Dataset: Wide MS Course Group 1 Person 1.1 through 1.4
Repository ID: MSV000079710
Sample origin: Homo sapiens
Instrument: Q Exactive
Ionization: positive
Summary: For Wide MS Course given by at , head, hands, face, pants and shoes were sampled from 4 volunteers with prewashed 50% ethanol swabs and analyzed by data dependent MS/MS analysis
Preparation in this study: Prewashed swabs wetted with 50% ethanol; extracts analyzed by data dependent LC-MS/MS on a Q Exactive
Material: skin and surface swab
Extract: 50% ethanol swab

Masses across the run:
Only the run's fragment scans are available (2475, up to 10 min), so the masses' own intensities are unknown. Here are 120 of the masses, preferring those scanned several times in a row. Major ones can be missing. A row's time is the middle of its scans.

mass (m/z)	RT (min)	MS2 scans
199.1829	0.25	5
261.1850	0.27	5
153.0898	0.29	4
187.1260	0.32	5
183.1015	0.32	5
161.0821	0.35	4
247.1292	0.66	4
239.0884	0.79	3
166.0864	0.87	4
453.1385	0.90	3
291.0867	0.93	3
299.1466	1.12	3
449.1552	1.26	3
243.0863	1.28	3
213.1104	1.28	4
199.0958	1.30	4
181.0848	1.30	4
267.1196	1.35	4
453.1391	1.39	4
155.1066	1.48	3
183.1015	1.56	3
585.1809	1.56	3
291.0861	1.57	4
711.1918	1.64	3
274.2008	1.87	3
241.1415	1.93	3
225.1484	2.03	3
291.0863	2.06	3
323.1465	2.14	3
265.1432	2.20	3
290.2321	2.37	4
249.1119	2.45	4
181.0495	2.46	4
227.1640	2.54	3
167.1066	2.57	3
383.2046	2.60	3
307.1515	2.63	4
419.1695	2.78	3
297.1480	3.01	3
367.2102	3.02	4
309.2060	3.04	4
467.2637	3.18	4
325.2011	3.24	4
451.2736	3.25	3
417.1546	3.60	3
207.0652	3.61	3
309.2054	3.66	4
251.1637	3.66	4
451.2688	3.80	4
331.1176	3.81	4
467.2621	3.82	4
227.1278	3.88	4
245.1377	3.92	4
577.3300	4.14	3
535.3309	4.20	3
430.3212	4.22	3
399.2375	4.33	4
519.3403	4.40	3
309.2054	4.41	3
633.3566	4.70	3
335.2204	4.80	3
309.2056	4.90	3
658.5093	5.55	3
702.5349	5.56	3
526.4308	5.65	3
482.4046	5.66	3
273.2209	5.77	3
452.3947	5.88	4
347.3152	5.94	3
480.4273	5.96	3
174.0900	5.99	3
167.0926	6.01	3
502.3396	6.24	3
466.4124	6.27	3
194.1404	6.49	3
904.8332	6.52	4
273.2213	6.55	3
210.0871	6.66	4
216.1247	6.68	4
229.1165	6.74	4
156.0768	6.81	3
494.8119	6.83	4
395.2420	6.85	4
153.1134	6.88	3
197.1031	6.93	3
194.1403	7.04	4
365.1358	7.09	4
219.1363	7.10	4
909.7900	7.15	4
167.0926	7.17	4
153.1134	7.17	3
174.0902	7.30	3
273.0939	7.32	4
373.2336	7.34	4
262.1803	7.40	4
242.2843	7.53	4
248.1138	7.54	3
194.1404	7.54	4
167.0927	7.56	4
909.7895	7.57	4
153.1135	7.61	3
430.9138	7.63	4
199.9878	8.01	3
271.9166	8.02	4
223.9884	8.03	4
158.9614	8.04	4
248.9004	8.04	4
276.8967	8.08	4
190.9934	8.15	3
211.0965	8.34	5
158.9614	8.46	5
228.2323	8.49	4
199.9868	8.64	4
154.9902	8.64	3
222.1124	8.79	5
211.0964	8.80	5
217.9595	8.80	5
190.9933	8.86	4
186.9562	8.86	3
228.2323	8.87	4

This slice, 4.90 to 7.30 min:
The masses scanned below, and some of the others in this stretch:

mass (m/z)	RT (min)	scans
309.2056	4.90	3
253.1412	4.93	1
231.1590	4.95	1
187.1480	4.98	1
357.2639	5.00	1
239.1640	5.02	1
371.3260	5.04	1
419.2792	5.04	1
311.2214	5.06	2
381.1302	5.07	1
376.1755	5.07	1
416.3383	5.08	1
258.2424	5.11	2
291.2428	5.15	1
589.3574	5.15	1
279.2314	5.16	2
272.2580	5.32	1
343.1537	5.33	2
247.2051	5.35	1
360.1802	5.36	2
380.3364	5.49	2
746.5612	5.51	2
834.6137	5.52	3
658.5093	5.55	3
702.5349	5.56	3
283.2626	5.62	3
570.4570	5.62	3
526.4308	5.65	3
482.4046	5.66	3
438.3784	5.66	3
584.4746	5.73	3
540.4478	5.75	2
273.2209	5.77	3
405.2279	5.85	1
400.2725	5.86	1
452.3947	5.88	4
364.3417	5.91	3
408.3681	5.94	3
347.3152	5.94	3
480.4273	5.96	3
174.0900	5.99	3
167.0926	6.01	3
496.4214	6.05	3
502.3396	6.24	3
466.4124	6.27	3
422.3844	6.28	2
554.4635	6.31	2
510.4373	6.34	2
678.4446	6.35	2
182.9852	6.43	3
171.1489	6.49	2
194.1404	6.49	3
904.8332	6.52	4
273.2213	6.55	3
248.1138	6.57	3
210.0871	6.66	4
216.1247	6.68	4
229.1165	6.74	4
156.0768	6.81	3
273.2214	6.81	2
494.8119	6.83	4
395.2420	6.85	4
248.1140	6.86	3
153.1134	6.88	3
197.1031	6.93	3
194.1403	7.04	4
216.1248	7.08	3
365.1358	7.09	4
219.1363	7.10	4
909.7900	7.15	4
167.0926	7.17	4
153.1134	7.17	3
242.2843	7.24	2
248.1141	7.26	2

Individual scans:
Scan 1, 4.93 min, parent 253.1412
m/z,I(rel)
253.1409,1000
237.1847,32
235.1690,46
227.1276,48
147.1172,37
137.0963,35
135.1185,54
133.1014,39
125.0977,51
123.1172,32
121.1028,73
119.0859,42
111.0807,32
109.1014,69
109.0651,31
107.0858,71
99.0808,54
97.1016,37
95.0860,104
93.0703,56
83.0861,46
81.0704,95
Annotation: [M+Na]+ of C12H22O4; a weak lead is Diethyl suberate, CCOC(=O)CCCCCCC(=O)OCC or something close to it. (p = 0.51). Class: Fatty Acyls. Another ion of the same compound would help confirm this.
Peak assignments:
m/z 81.0704 C6H9+ (loss of C6H13NaO4)
m/z 83.0861 C6H11+ (loss of C6H11NaO4)
m/z 93.0703 C7H9+
m/z 95.0860 C7H11+ (loss of C5H11NaO4)
m/z 97.1016 C7H13+ (loss of C5H9NaO4)
m/z 99.0808 C6H11O+ (loss of C6H11NaO3)
m/z 107.0858 C8H11+
m/z 109.0651 C7H9O+
m/z 109.1014 C8H13+ (loss of C4H9NaO4)
m/z 111.0807 C7H11O+ (loss of C5H11NaO3)
m/z 119.0859 C9H11+
m/z 123.1172 C9H15+ (loss of C3H7NaO4)
m/z 133.1014 C10H13+
m/z 137.0963 C9H13O+
m/z 147.1172 C11H15+
m/z 253.1409 C12H22NaO4+ (precursor)

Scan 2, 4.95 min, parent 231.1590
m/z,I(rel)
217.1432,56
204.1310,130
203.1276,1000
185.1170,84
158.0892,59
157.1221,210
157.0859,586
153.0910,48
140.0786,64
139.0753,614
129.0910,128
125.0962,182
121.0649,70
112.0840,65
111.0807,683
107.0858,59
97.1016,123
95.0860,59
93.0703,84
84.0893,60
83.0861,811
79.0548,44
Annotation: Appears at about the same time as scan 1, and together they fit one molecule, C12H22O4, as [M+Na]+ there and [M+H]+ here. So this ion is probably C12H23O4+.
Peak assignments:
m/z 79.0548 C6H7+
m/z 83.0861 C6H11+ (loss of C6H12O4)
m/z 93.0703 C7H9+
m/z 95.0860 C7H11+ (loss of C5H12O4)
m/z 97.1016 C7H13+ (loss of C5H10O4)
m/z 107.0858 C8H11+
m/z 111.0807 C7H11O+ (loss of C5H12O3)
m/z 121.0649 C8H9O+
m/z 129.0910 C7H13O2+ (loss of C5H10O2)
m/z 153.0910 C9H13O2+
m/z 157.0859 C8H13O3+ (loss of C4H10O)
m/z 157.1221 C9H17O2+ (loss of C3H6O2)
m/z 185.1170 C10H17O3+ (loss of C2H6O)
m/z 203.1276 C10H19O4+ (loss of C2H4)
m/z 217.1432 C11H21O4+ (loss of CH2)
Chance of each structure for C12H22O4 [M+H]+:
44% Diethyl suberate, CCOC(=O)CCCCCCC(=O)OCC
4% Dodecanedioic acid, O=C(O)CCCCCCCCCCC(=O)O
52% other

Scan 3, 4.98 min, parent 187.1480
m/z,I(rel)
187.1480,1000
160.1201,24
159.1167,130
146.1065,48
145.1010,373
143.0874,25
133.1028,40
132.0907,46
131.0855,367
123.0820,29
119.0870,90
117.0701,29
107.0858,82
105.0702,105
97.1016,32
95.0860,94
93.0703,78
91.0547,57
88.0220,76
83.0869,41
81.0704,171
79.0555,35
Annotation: The ion is C14H19+. (p = 1.00).
Peak assignments:
m/z 81.0704 C6H9+ (loss of C8H10)
m/z 91.0547 C7H7+ (loss of C7H12)
m/z 93.0703 C7H9+ (loss of C7H10)
m/z 95.0860 C7H11+ (loss of C7H8)
m/z 97.1016 C7H13+ (loss of C7H6)
m/z 105.0702 C8H9+ (loss of C6H10)
m/z 107.0858 C8H11+ (loss of C6H8)
m/z 117.0701 C9H9+ (loss of C5H10)
m/z 131.0855 C10H11+ (loss of C4H8)
m/z 145.1010 C11H13+ (loss of C3H6)
m/z 159.1167 C12H15+ (loss of C2H4)
m/z 187.1480 C14H19+ (precursor)

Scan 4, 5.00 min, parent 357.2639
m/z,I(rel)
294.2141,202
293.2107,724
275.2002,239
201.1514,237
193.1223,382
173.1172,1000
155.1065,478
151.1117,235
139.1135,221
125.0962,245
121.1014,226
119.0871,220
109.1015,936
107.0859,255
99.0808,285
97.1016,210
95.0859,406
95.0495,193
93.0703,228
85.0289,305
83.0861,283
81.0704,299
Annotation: The ion is C20H37O5+. Another ion of the same compound would help confirm this. (p = 0.90).
Peak assignments:
m/z 81.0704 C6H9+
m/z 83.0861 C6H11+
m/z 85.0289 C4H5O2+
m/z 93.0703 C7H9+
m/z 95.0495 C6H7O+
m/z 95.0859 C7H11+
m/z 97.1016 C7H13+
m/z 99.0808 C6H11O+
m/z 107.0859 C8H11+
m/z 109.1015 C8H13+
m/z 121.1014 C9H13+
m/z 151.1117 C10H15O+
m/z 155.1065 C9H15O2+
m/z 173.1172 C9H17O3+ (loss of C11H20O2)
m/z 193.1223 C12H17O2+
m/z 275.2002 C18H27O2+
m/z 293.2107 C18H29O3+

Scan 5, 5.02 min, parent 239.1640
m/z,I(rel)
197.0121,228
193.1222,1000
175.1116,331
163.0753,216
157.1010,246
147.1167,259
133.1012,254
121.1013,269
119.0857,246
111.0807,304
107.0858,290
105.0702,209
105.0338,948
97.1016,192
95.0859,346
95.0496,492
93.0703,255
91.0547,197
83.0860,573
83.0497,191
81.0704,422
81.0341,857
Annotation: The ion is C14H23O3+. (p = 1.00).
Peak assignments:
m/z 81.0341 C5H5O+ (loss of C9H18O2)
m/z 81.0704 C6H9+ (loss of C8H14O3)
m/z 83.0497 C5H7O+ (loss of C9H16O2)
m/z 83.0860 C6H11+ (loss of C8H12O3)
m/z 91.0547 C7H7+ (loss of C7H16O3)
m/z 93.0703 C7H9+ (loss of C7H14O3)
m/z 95.0496 C6H7O+ (loss of C8H16O2)
m/z 95.0859 C7H11+ (loss of C7H12O3)
m/z 97.1016 C7H13+ (loss of C7H10O3)
m/z 105.0338 C7H5O+
m/z 105.0702 C8H9+ (loss of C6H14O3)
m/z 107.0858 C8H11+ (loss of C6H12O3)
m/z 111.0807 C7H11O+ (loss of C7H12O2)
m/z 119.0857 C9H11+ (loss of C5H12O3)
m/z 121.1013 C9H13+ (loss of C5H10O3)
m/z 133.1012 C10H13+ (loss of C4H10O3)
m/z 147.1167 C11H15+ (loss of C3H8O3)
m/z 157.1010 C12H13+
m/z 175.1116 C12H15O+
m/z 193.1222 C12H17O2+ (loss of C2H6O)

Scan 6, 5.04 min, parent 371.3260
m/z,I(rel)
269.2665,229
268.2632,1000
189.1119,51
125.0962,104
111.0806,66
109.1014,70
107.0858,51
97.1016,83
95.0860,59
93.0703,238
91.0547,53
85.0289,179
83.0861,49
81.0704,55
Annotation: The ion is C21H43N2O3+. (p = 1.00).
Peak assignments:
m/z 81.0704 C6H9+
m/z 83.0861 C6H11+
m/z 85.0289 C4H5O2+
m/z 91.0547 C7H7+
m/z 93.0703 C7H9+
m/z 95.0860 C7H11+
m/z 97.1016 C7H13+
m/z 107.0858 C8H11+
m/z 109.1014 C8H13+
m/z 111.0806 C7H11O+
m/z 268.2632 C17H34NO+ (loss of C4H9NO2)

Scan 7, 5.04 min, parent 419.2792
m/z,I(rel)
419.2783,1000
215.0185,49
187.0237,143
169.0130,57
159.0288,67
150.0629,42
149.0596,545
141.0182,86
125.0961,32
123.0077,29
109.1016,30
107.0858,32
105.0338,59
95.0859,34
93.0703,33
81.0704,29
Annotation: Level 4: C25H39O5+.
Peak assignments:
m/z 81.0704 C6H9+
m/z 93.0703 C7H9+
m/z 95.0859 C7H11+
m/z 105.0338 C7H5O+
m/z 107.0858 C8H11+
m/z 109.1016 C8H13+
m/z 141.0182 C6H5O4+
m/z 149.0596 C9H9O2+
m/z 159.0288 C6H7O5+
m/z 169.0130 C7H5O5+
m/z 419.2783 C25H39O5+ (precursor)

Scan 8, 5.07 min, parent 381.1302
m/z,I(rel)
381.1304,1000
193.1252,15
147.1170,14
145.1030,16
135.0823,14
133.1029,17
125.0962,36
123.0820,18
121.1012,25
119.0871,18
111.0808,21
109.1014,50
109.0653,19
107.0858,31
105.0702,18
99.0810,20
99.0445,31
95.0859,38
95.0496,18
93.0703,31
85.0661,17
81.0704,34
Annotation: C20H22NaO6+; most likely C20H22O6 as [M+Na]+. No structure assigned. (p = 0.74).
Peak assignments:
m/z 81.0704 C6H9+
m/z 93.0703 C7H9+
m/z 95.0496 C6H7O+
m/z 95.0859 C7H11+
m/z 99.0445 C5H7O2+
m/z 99.0810 C6H11O+
m/z 105.0702 C8H9+
m/z 107.0858 C8H11+
m/z 109.0653 C7H9O+
m/z 109.1014 C8H13+
m/z 111.0808 C7H11O+
m/z 121.1012 C9H13+
m/z 147.1170 C11H15+
m/z 381.1304 C20H22NaO6+ (precursor)
Chance of each structure for C20H22O6 [M+Na]+:
28% pinoresinol, COc1cc(C2OCC3C(c4ccc(O)c(OC)c4)OCC23)ccc1O
72% other

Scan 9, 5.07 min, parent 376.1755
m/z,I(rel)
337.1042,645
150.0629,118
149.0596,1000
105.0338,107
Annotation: Elutes with scan 8, and the two masses fit one molecule, C20H22O6, as [M+Na]+ there and [M+NH4]+ here. Likely Triethylene glycol dibenzoate, O=C(OCCOCCOCCOC(=O)c1ccccc1)c1ccccc1 (C20H22O6, [M+NH4]+). (p = 0.89). Class: Benzene and substituted derivatives.
Peak assignments:
m/z 105.0338 C7H5O+ benzoyl
m/z 149.0596 C9H9O2+ (*CCOC(=O)c1ccccc1)
Chance of each structure for C20H22O6 [M+NH4]+:
89% Triethylene glycol dibenzoate, O=C(OCCOCCOCCOC(=O)c1ccccc1)c1ccccc1
11% other

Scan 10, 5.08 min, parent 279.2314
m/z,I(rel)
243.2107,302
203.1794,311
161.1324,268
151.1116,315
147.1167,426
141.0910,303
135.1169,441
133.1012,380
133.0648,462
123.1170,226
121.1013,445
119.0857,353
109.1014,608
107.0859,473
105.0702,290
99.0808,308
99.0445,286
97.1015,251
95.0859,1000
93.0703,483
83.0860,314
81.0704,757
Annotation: The ion is C18H31O2+. (p = 1.00). Class: Fatty Acyls.
Peak assignments:
m/z 81.0704 C6H9+ (loss of C12H22O2)
m/z 83.0860 C6H11+ (loss of C12H20O2)
m/z 93.0703 C7H9+ (loss of C11H22O2)
m/z 95.0859 C7H11+ (loss of C11H20O2)
m/z 97.1015 C7H13+ (loss of C11H18O2)
m/z 99.0445 C5H7O2+ (loss of C13H24)
m/z 99.0808 C6H11O+ (loss of C12H20O)
m/z 105.0702 C8H9+ (loss of C10H22O2)
m/z 107.0859 C8H11+ (loss of C10H20O2)
m/z 109.1014 C8H13+ (loss of C10H18O2)
m/z 119.0857 C9H11+ (loss of C9H20O2)
m/z 121.1013 C9H13+ (loss of C9H18O2)
m/z 123.1170 C9H15+ (loss of C9H16O2)
m/z 133.0648 C9H9O+
m/z 133.1012 C10H13+ (loss of C8H18O2)
m/z 135.1169 C10H15+ (loss of C8H16O2)
m/z 141.0910 C8H13O2+ (loss of C10H18)
m/z 147.1167 C11H15+ (loss of C7H16O2)
m/z 151.1116 C10H15O+ (loss of C8H16O)
m/z 161.1324 C12H17+ (loss of C6H14O2)
m/z 203.1794 C15H23+ (loss of C3H8O2)
m/z 243.2107 C18H27+ (loss of 2 H2O)

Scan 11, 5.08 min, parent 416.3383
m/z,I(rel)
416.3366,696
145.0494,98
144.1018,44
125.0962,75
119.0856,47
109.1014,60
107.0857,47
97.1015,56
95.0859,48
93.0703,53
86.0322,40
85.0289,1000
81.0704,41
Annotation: acylcarnitine; CAR 16:0;O; C23H45NO5; [M+H]+. Only the carbons, unsaturation and extra oxygens of the chain are known.
Peak assignments:
m/z 81.0704 C6H9+
m/z 85.0289 C4H5O2+
m/z 93.0703 C7H9+
m/z 95.0859 C7H11+
m/z 97.1015 C7H13+
m/z 107.0857 C8H11+
m/z 109.1014 C8H13+
m/z 119.0856 C9H11+
m/z 144.1018 C7H14NO2+
m/z 145.0494 C6H9O4+
m/z 416.3366 C23H46NO5+ (precursor)

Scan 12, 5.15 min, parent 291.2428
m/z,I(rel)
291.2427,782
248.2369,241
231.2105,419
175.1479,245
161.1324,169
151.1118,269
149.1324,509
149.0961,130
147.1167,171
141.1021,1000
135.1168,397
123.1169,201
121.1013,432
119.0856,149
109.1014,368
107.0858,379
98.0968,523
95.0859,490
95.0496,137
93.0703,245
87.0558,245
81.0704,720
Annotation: Ion formula probably C18H31N2O+. (p = 0.89).
Peak assignments:
m/z 81.0704 C6H9+
m/z 87.0558 C3H7N2O+
m/z 93.0703 C7H9+ (loss of C11H22N2O)
m/z 95.0496 C6H7O+ (loss of C12H24N2)
m/z 95.0859 C7H11+ (loss of C11H20N2O)
m/z 98.0968 C6H12N+ (loss of C12H19NO)
m/z 107.0858 C8H11+ (loss of C10H20N2O)
m/z 109.1014 C8H13+ (loss of C10H18N2O)
m/z 119.0856 C9H11+ (loss of C9H20N2O)
m/z 121.1013 C9H13+ (loss of C9H18N2O)
m/z 123.1169 C9H15+ (loss of C9H16N2O)
m/z 135.1168 C10H15+ (loss of C8H16N2O)
m/z 141.1021 C7H13N2O+ (loss of C11H18)
m/z 147.1167 C11H15+ (loss of C7H16N2O)
m/z 149.0961 C10H13O+ (loss of C8H18N2)
m/z 149.1324 C11H17+ (loss of C7H14N2O)
m/z 151.1118 C10H15O+ (loss of C8H16N2)
m/z 161.1324 C12H17+ (loss of C6H14N2O)
m/z 175.1479 C13H19+ (loss of C5H12N2O)
m/z 231.2105 C17H27+ (loss of CH4N2O)
m/z 248.2369 C17H30N+ (loss of HNCO)
m/z 291.2427 C18H31N2O+ (precursor)

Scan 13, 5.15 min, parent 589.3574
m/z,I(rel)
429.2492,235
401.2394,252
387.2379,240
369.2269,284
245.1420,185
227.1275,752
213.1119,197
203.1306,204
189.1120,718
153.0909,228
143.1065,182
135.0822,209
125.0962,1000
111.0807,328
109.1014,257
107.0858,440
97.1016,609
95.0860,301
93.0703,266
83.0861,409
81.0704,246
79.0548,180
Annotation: C30H53O11+; most likely C30H52O11 as [M+H]+. No structure assigned. (p = 0.91).
Peak assignments:
m/z 79.0548 C6H7+
m/z 81.0704 C6H9+
m/z 83.0861 C6H11+
m/z 93.0703 C7H9+
m/z 95.0860 C7H11+
m/z 97.1016 C7H13+
m/z 107.0858 C8H11+
m/z 109.1014 C8H13+
m/z 111.0807 C7H11O+
m/z 143.1065 C8H15O2+
m/z 153.0909 C9H13O2+
m/z 189.1120 C9H17O4+
m/z 213.1119 C11H17O4+
m/z 227.1275 C12H19O4+
m/z 369.2269 C20H33O6+
m/z 387.2379 C20H35O7+
m/z 401.2394 C17H37O10+ (loss of C13H16O)
m/z 429.2492 C22H37O8+ (loss of C8H16O3)

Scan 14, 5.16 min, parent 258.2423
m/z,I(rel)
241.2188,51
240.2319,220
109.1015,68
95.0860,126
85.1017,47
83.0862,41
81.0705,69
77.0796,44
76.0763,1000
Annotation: [M+H]+ of C15H31NO2. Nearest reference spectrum Lauric isopropanolamide, O=C(CCCCCCCCCCC)NCC(C)O; the fit is partial, so an isomer is as likely. The spectrum does not place double bonds or branches.
Peak assignments:
m/z 76.0763 C3H10NO+ (loss of C12H22O)
m/z 81.0705 C6H9+
m/z 83.0862 C6H11+ (loss of C9H21NO2)
m/z 85.1017 C6H13+ (loss of C9H19NO2)
m/z 95.0860 C7H11+
m/z 109.1015 C8H13+
m/z 240.2319 C15H30NO+ (loss of H2O)

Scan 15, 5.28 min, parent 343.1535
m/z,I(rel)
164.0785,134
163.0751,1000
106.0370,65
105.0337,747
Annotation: The ion is C20H23O5+. (p = 1.00).
Peak assignments:
m/z 105.0337 C7H5O+
m/z 163.0751 C10H11O2+ (loss of C10H12O3)

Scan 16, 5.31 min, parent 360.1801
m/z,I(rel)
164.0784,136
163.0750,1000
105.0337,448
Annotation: [M+NH4]+ of C20H22O5; best candidate, uncertain: Di(propylene glycol) dibenzoate, CC(COCC(C)OC(=O)c1ccccc1)OC(=O)c1ccccc1. (p = 0.63). Class: Benzene and substituted derivatives.
Peak assignments:
m/z 105.0337 C7H5O+
m/z 163.0750 C10H11O2+ (loss of C10H15NO3)
Chance of each structure for C20H22O5 [M+NH4]+:
63% Di(propylene glycol) dibenzoate, CC(COCC(C)OC(=O)c1ccccc1)OC(=O)c1ccccc1
14% 2-(2-benzoyloxypropoxy)propyl benzoate, CC(COC(=O)c1ccccc1)OCC(C)OC(=O)c1ccccc1
6% 2-(1-benzoyloxypropan-2-yloxy)propyl benzoate, CC(COC(=O)c1ccccc1)OC(C)COC(=O)c1ccccc1
4% 3-(3-benzoyloxypropoxy)propyl benzoate, O=C(OCCCOCCCOC(=O)c1ccccc1)c1ccccc1
13% other

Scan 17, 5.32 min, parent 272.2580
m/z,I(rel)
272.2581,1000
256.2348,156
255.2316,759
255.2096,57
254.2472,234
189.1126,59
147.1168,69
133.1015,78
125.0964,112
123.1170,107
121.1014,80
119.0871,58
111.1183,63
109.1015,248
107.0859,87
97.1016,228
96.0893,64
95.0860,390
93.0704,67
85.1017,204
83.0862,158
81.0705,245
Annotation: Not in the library, but it fragments like Heptadecanoyl Ethanolamide (CCCCCCCCCCCCCCCCC(=O)NCCO) offset by -42.0470 = -C3H6. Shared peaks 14, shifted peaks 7. Ion C16H34NO2+, neutral C16H33NO2. The link is tentative.
Peak assignments:
m/z 81.0705 C6H9+
m/z 83.0862 C6H11+ (loss of C10H23NO2)
m/z 85.1017 C6H13+ (loss of C10H21NO2)
m/z 93.0704 C7H9+
m/z 95.0860 C7H11+
m/z 97.1016 C7H13+ (loss of C9H21NO2)
m/z 107.0859 C8H11+
m/z 109.1015 C8H13+
m/z 121.1014 C9H13+
m/z 123.1170 C9H15+
m/z 147.1168 C11H15+
m/z 254.2472 C16H32NO+ (loss of H2O)
m/z 255.2316 C16H31O2+ (loss of NH3)
m/z 272.2581 C16H34NO2+ (precursor)

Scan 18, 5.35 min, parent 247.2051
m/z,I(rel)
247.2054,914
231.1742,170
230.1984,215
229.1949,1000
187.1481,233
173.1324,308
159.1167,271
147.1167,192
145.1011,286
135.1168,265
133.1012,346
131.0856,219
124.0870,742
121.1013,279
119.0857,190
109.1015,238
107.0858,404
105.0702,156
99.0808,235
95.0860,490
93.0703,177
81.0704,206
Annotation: The ion is C17H27O+. (p = 1.00).
Peak assignments:
m/z 81.0704 C6H9+ (loss of C11H18O)
m/z 93.0703 C7H9+ (loss of C10H18O)
m/z 95.0860 C7H11+ (loss of C10H16O)
m/z 99.0808 C6H11O+ (loss of C11H16)
m/z 105.0702 C8H9+ (loss of C9H18O)
m/z 107.0858 C8H11+ (loss of C9H16O)
m/z 109.1015 C8H13+ (loss of C9H14O)
m/z 119.0857 C9H11+ (loss of C8H16O)
m/z 121.1013 C9H13+ (loss of C8H14O)
m/z 131.0856 C10H11+ (loss of C7H16O)
m/z 133.1012 C10H13+ (loss of C7H14O)
m/z 135.1168 C10H15+ (loss of C7H12O)
m/z 145.1011 C11H13+ (loss of C6H14O)
m/z 147.1167 C11H15+ (loss of C6H12O)
m/z 159.1167 C12H15+ (loss of C5H12O)
m/z 173.1324 C13H17+ (loss of C4H10O)
m/z 187.1481 C14H19+ (loss of C3H8O)
m/z 229.1949 C17H25+ (loss of H2O)
m/z 231.1742 C16H23O+ (loss of CH4)
m/z 247.2054 C17H27O+ (precursor)

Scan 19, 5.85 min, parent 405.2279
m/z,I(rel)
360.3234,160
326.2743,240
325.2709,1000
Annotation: C18H38NaO6S+; most likely C18H38O6S as [M+Na]+. No structure assigned. (p = 0.95). Class: Organic sulfuric acids and derivatives.
Peak assignments:
m/z 325.2709 C18H38NaO3+ (loss of SO3)
Chance of each structure for C18H38O6S [M+Na]+:
43% 2-(2-tetradecoxyethoxy)ethyl hydrogen sulfate, CCCCCCCCCCCCCCOCCOCCOS(=O)(=O)O
57% other

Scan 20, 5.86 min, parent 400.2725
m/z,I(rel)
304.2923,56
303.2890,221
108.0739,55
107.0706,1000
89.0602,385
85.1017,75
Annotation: Comes out with scan 19, and together they fit one molecule, C18H38O6S, as [M+Na]+ there and [M+NH4]+ here. [M+NH4]+ of C18H38O6S; a weak lead is 2-(2-tetradecoxyethoxy)ethyl hydrogen sulfate, CCCCCCCCCCCCCCOCCOCCOS(=O)(=O)O or something close to it. (p = 0.61). Class: Organic sulfuric acids and derivatives.
Peak assignments:
m/z 85.1017 C6H13+
m/z 89.0602 C4H9O2+
m/z 107.0706 C4H11O3+
m/z 303.2890 C18H39O3+ (loss of H3NO3S)

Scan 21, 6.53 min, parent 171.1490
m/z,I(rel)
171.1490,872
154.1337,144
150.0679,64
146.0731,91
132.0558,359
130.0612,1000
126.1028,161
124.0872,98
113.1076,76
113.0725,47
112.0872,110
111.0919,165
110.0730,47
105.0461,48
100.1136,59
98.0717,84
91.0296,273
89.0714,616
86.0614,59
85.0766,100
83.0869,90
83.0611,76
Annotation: Ion formula probably C9H19N2O+. The call may need more than this one scan.

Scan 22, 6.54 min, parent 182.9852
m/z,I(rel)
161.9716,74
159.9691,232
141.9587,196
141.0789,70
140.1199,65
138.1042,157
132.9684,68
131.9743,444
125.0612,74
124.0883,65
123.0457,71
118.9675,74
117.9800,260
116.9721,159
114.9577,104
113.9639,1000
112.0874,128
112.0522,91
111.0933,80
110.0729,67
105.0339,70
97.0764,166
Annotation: Likely inorganic or metal-containing ion. (p = 0.80)

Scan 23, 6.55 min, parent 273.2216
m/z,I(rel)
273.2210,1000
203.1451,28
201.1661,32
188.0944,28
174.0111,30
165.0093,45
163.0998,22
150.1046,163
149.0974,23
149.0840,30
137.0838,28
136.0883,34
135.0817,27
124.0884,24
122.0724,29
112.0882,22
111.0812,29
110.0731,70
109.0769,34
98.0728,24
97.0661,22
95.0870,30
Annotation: Ion formula probably C19H29O+. A better scan would help confirm this.

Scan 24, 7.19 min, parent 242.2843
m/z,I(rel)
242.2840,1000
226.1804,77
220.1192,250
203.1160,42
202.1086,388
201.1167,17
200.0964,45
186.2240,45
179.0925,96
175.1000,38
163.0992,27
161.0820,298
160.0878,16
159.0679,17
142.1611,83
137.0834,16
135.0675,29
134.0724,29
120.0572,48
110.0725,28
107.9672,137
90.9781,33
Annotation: Ion formula probably C16H36N+. Some main peaks are unassigned, so the spectrum may be mixed.

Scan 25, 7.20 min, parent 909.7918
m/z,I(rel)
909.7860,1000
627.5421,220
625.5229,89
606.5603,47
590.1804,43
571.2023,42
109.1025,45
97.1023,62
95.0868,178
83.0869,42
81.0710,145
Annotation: Ion formula probably C59H105O6+. A better scan would help confirm this.

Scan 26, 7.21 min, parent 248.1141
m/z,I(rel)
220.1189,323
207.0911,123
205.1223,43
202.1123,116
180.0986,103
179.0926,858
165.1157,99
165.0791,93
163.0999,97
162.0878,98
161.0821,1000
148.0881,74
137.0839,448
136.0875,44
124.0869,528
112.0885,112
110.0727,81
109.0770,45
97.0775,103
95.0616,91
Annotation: Ion formula probably C11H14N5O2+. (p = 0.61).
Peak assignments:
m/z 109.0770 C6H9N2+ (loss of C5H5N3O2)
m/z 124.0869 C6H10N3+ (loss of C5H4N2O2)
m/z 136.0875 C7H10N3+ (loss of C4H4N2O2)
m/z 137.0839 C8H11NO+•
m/z 161.0821 C8H9N4+ (loss of C3H5NO2)
m/z 179.0926 C8H11N4O+ (loss of C3H3NO)
m/z 220.1189 C10H14N5O+ (loss of CO)

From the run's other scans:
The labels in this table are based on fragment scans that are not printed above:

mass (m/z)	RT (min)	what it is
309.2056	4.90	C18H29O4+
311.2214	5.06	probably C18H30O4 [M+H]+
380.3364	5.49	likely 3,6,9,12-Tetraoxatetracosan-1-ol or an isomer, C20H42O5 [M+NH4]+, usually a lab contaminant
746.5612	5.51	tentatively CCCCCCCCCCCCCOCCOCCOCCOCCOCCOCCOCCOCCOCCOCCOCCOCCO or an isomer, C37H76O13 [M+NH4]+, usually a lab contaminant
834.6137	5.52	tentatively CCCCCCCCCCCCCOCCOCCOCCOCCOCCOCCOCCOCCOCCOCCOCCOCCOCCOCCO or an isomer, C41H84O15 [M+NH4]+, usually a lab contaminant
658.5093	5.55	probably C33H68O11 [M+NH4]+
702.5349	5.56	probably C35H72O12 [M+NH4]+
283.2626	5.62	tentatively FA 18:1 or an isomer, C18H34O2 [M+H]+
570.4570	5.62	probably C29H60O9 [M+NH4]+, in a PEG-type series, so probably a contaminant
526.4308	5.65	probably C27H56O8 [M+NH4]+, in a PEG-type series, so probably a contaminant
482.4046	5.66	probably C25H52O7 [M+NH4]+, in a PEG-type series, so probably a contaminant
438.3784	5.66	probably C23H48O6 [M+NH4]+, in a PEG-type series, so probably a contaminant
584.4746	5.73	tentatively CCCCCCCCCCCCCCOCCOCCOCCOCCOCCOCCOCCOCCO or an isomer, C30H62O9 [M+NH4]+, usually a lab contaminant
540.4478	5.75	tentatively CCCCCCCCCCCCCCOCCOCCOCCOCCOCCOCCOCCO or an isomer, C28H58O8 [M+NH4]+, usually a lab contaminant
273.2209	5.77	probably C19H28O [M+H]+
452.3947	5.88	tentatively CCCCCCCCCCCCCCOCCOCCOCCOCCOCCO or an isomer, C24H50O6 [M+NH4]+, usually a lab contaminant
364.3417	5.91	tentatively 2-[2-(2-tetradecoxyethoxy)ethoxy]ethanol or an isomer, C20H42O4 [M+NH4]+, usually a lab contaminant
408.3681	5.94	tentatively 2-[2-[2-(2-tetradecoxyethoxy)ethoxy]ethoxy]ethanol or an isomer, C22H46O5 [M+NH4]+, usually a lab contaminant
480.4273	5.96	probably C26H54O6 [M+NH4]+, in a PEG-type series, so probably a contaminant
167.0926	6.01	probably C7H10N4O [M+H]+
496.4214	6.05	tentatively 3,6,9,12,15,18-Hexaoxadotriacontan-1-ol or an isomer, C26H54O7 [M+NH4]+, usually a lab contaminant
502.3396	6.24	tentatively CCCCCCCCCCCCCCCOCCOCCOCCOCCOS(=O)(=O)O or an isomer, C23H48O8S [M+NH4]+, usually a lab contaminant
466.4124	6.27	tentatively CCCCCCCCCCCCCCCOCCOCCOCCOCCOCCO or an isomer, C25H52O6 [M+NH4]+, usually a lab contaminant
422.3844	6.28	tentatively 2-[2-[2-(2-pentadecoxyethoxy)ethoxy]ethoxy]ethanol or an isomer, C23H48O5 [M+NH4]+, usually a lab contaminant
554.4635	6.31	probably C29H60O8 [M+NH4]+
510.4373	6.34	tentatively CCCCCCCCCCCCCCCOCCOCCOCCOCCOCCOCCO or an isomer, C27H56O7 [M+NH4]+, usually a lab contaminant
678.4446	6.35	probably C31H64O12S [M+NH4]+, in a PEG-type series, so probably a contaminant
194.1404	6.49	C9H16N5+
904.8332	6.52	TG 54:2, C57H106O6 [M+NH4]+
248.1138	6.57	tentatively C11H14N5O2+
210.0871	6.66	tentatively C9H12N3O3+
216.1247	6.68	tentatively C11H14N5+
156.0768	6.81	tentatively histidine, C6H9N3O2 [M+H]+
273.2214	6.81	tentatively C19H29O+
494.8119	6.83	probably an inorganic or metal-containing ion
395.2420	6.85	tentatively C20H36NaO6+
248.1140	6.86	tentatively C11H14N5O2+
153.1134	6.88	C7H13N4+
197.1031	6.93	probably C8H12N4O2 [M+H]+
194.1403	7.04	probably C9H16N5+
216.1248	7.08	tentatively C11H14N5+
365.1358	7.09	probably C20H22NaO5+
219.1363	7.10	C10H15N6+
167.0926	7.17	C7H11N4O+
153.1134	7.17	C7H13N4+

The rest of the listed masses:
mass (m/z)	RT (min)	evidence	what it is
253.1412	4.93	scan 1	tentatively Diethyl suberate or an isomer, C12H22O4 [M+Na]+
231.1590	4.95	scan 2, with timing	probably [M+H]+ of the molecule that gives 253.1412 (tentatively Diethyl suberate or an isomer)
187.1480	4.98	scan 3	C14H19+
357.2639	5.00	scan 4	probably C20H37O5+
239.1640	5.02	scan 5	C14H23O3+
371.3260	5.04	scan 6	C21H43N2O3+
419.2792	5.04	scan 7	C25H39O5+
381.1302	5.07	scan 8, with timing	probably [M+Na]+ of the molecule that gives 376.1755 (likely Triethylene glycol dibenzoate), usually a lab contaminant
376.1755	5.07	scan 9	likely Triethylene glycol dibenzoate, C20H22O6 [M+NH4]+, usually a lab contaminant
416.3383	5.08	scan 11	CAR 16:0;O, C23H45NO5 [M+H]+
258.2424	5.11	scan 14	tentatively Lauric isopropanolamide or an isomer, C15H31NO2 [M+H]+
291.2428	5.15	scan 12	tentatively C18H31N2O+
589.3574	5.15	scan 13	probably C30H52O11 [M+H]+
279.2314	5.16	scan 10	C18H31O2+
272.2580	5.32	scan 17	C16H34NO2+
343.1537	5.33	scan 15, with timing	probably [M+H]+ of the molecule that gives 360.1802 (tentatively Di(propylene glycol) dibenzoate), usually a lab contaminant
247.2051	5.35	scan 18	C17H27O+
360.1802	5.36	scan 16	tentatively Di(propylene glycol) dibenzoate, C20H22O5 [M+NH4]+, usually a lab contaminant
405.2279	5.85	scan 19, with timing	probably [M+Na]+ of the molecule that gives 400.2725 (C18H38O6S), usually a lab contaminant
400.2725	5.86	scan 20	tentatively 2-(2-tetradecoxyethoxy)ethyl hydrogen sulfate or an isomer, C18H38O6S [M+NH4]+, usually a lab contaminant
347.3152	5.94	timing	probably [M+H]+ of the molecule that gives 364.3417 (tentatively 2-[2-(2-tetradecoxyethoxy)ethoxy]ethanol or an isomer), usually a lab contaminant
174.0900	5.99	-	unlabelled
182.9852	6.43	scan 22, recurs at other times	probably an inorganic or metal-containing ion (perhaps background, or a peak's tail)
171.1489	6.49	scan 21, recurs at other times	tentatively C9H19N2O+ (perhaps background, or a peak's tail)
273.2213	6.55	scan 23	tentatively C19H29O+
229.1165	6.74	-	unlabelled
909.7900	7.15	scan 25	tentatively C59H105O6+
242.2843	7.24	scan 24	tentatively C16H36N+ (the spectrum may be mixed)
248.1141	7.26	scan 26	tentatively C11H14N5O2+

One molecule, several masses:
- At 4.93 min, 2 masses probably come from one molecule, tentatively Diethyl suberate or an isomer (C12H22O4): 253.1412 [M+Na]+ and 231.1590 [M+H]+.
- At 5.07 min, 2 masses probably come from one molecule, likely Triethylene glycol dibenzoate (C20H22O6), usually a lab contaminant: 376.1755 [M+NH4]+ and 381.1302 [M+Na]+.
- At 5.36 min, 2 masses probably come from one molecule, tentatively Di(propylene glycol) dibenzoate (C20H22O5), usually a lab contaminant: 360.1802 [M+NH4]+ and 343.1537 [M+H]+.
- At 5.86 min, 2 masses probably come from one molecule, tentatively 2-(2-tetradecoxyethoxy)ethyl hydrogen sulfate or an isomer (C18H38O6S), usually a lab contaminant: 400.2725 [M+NH4]+ and 405.2279 [M+Na]+.
- At 5.91 min, 2 masses probably come from one molecule, tentatively 2-[2-(2-tetradecoxyethoxy)ethoxy]ethanol or an isomer (C20H42O4), usually a lab contaminant: 364.3417 [M+NH4]+ and 347.3152 [M+H]+.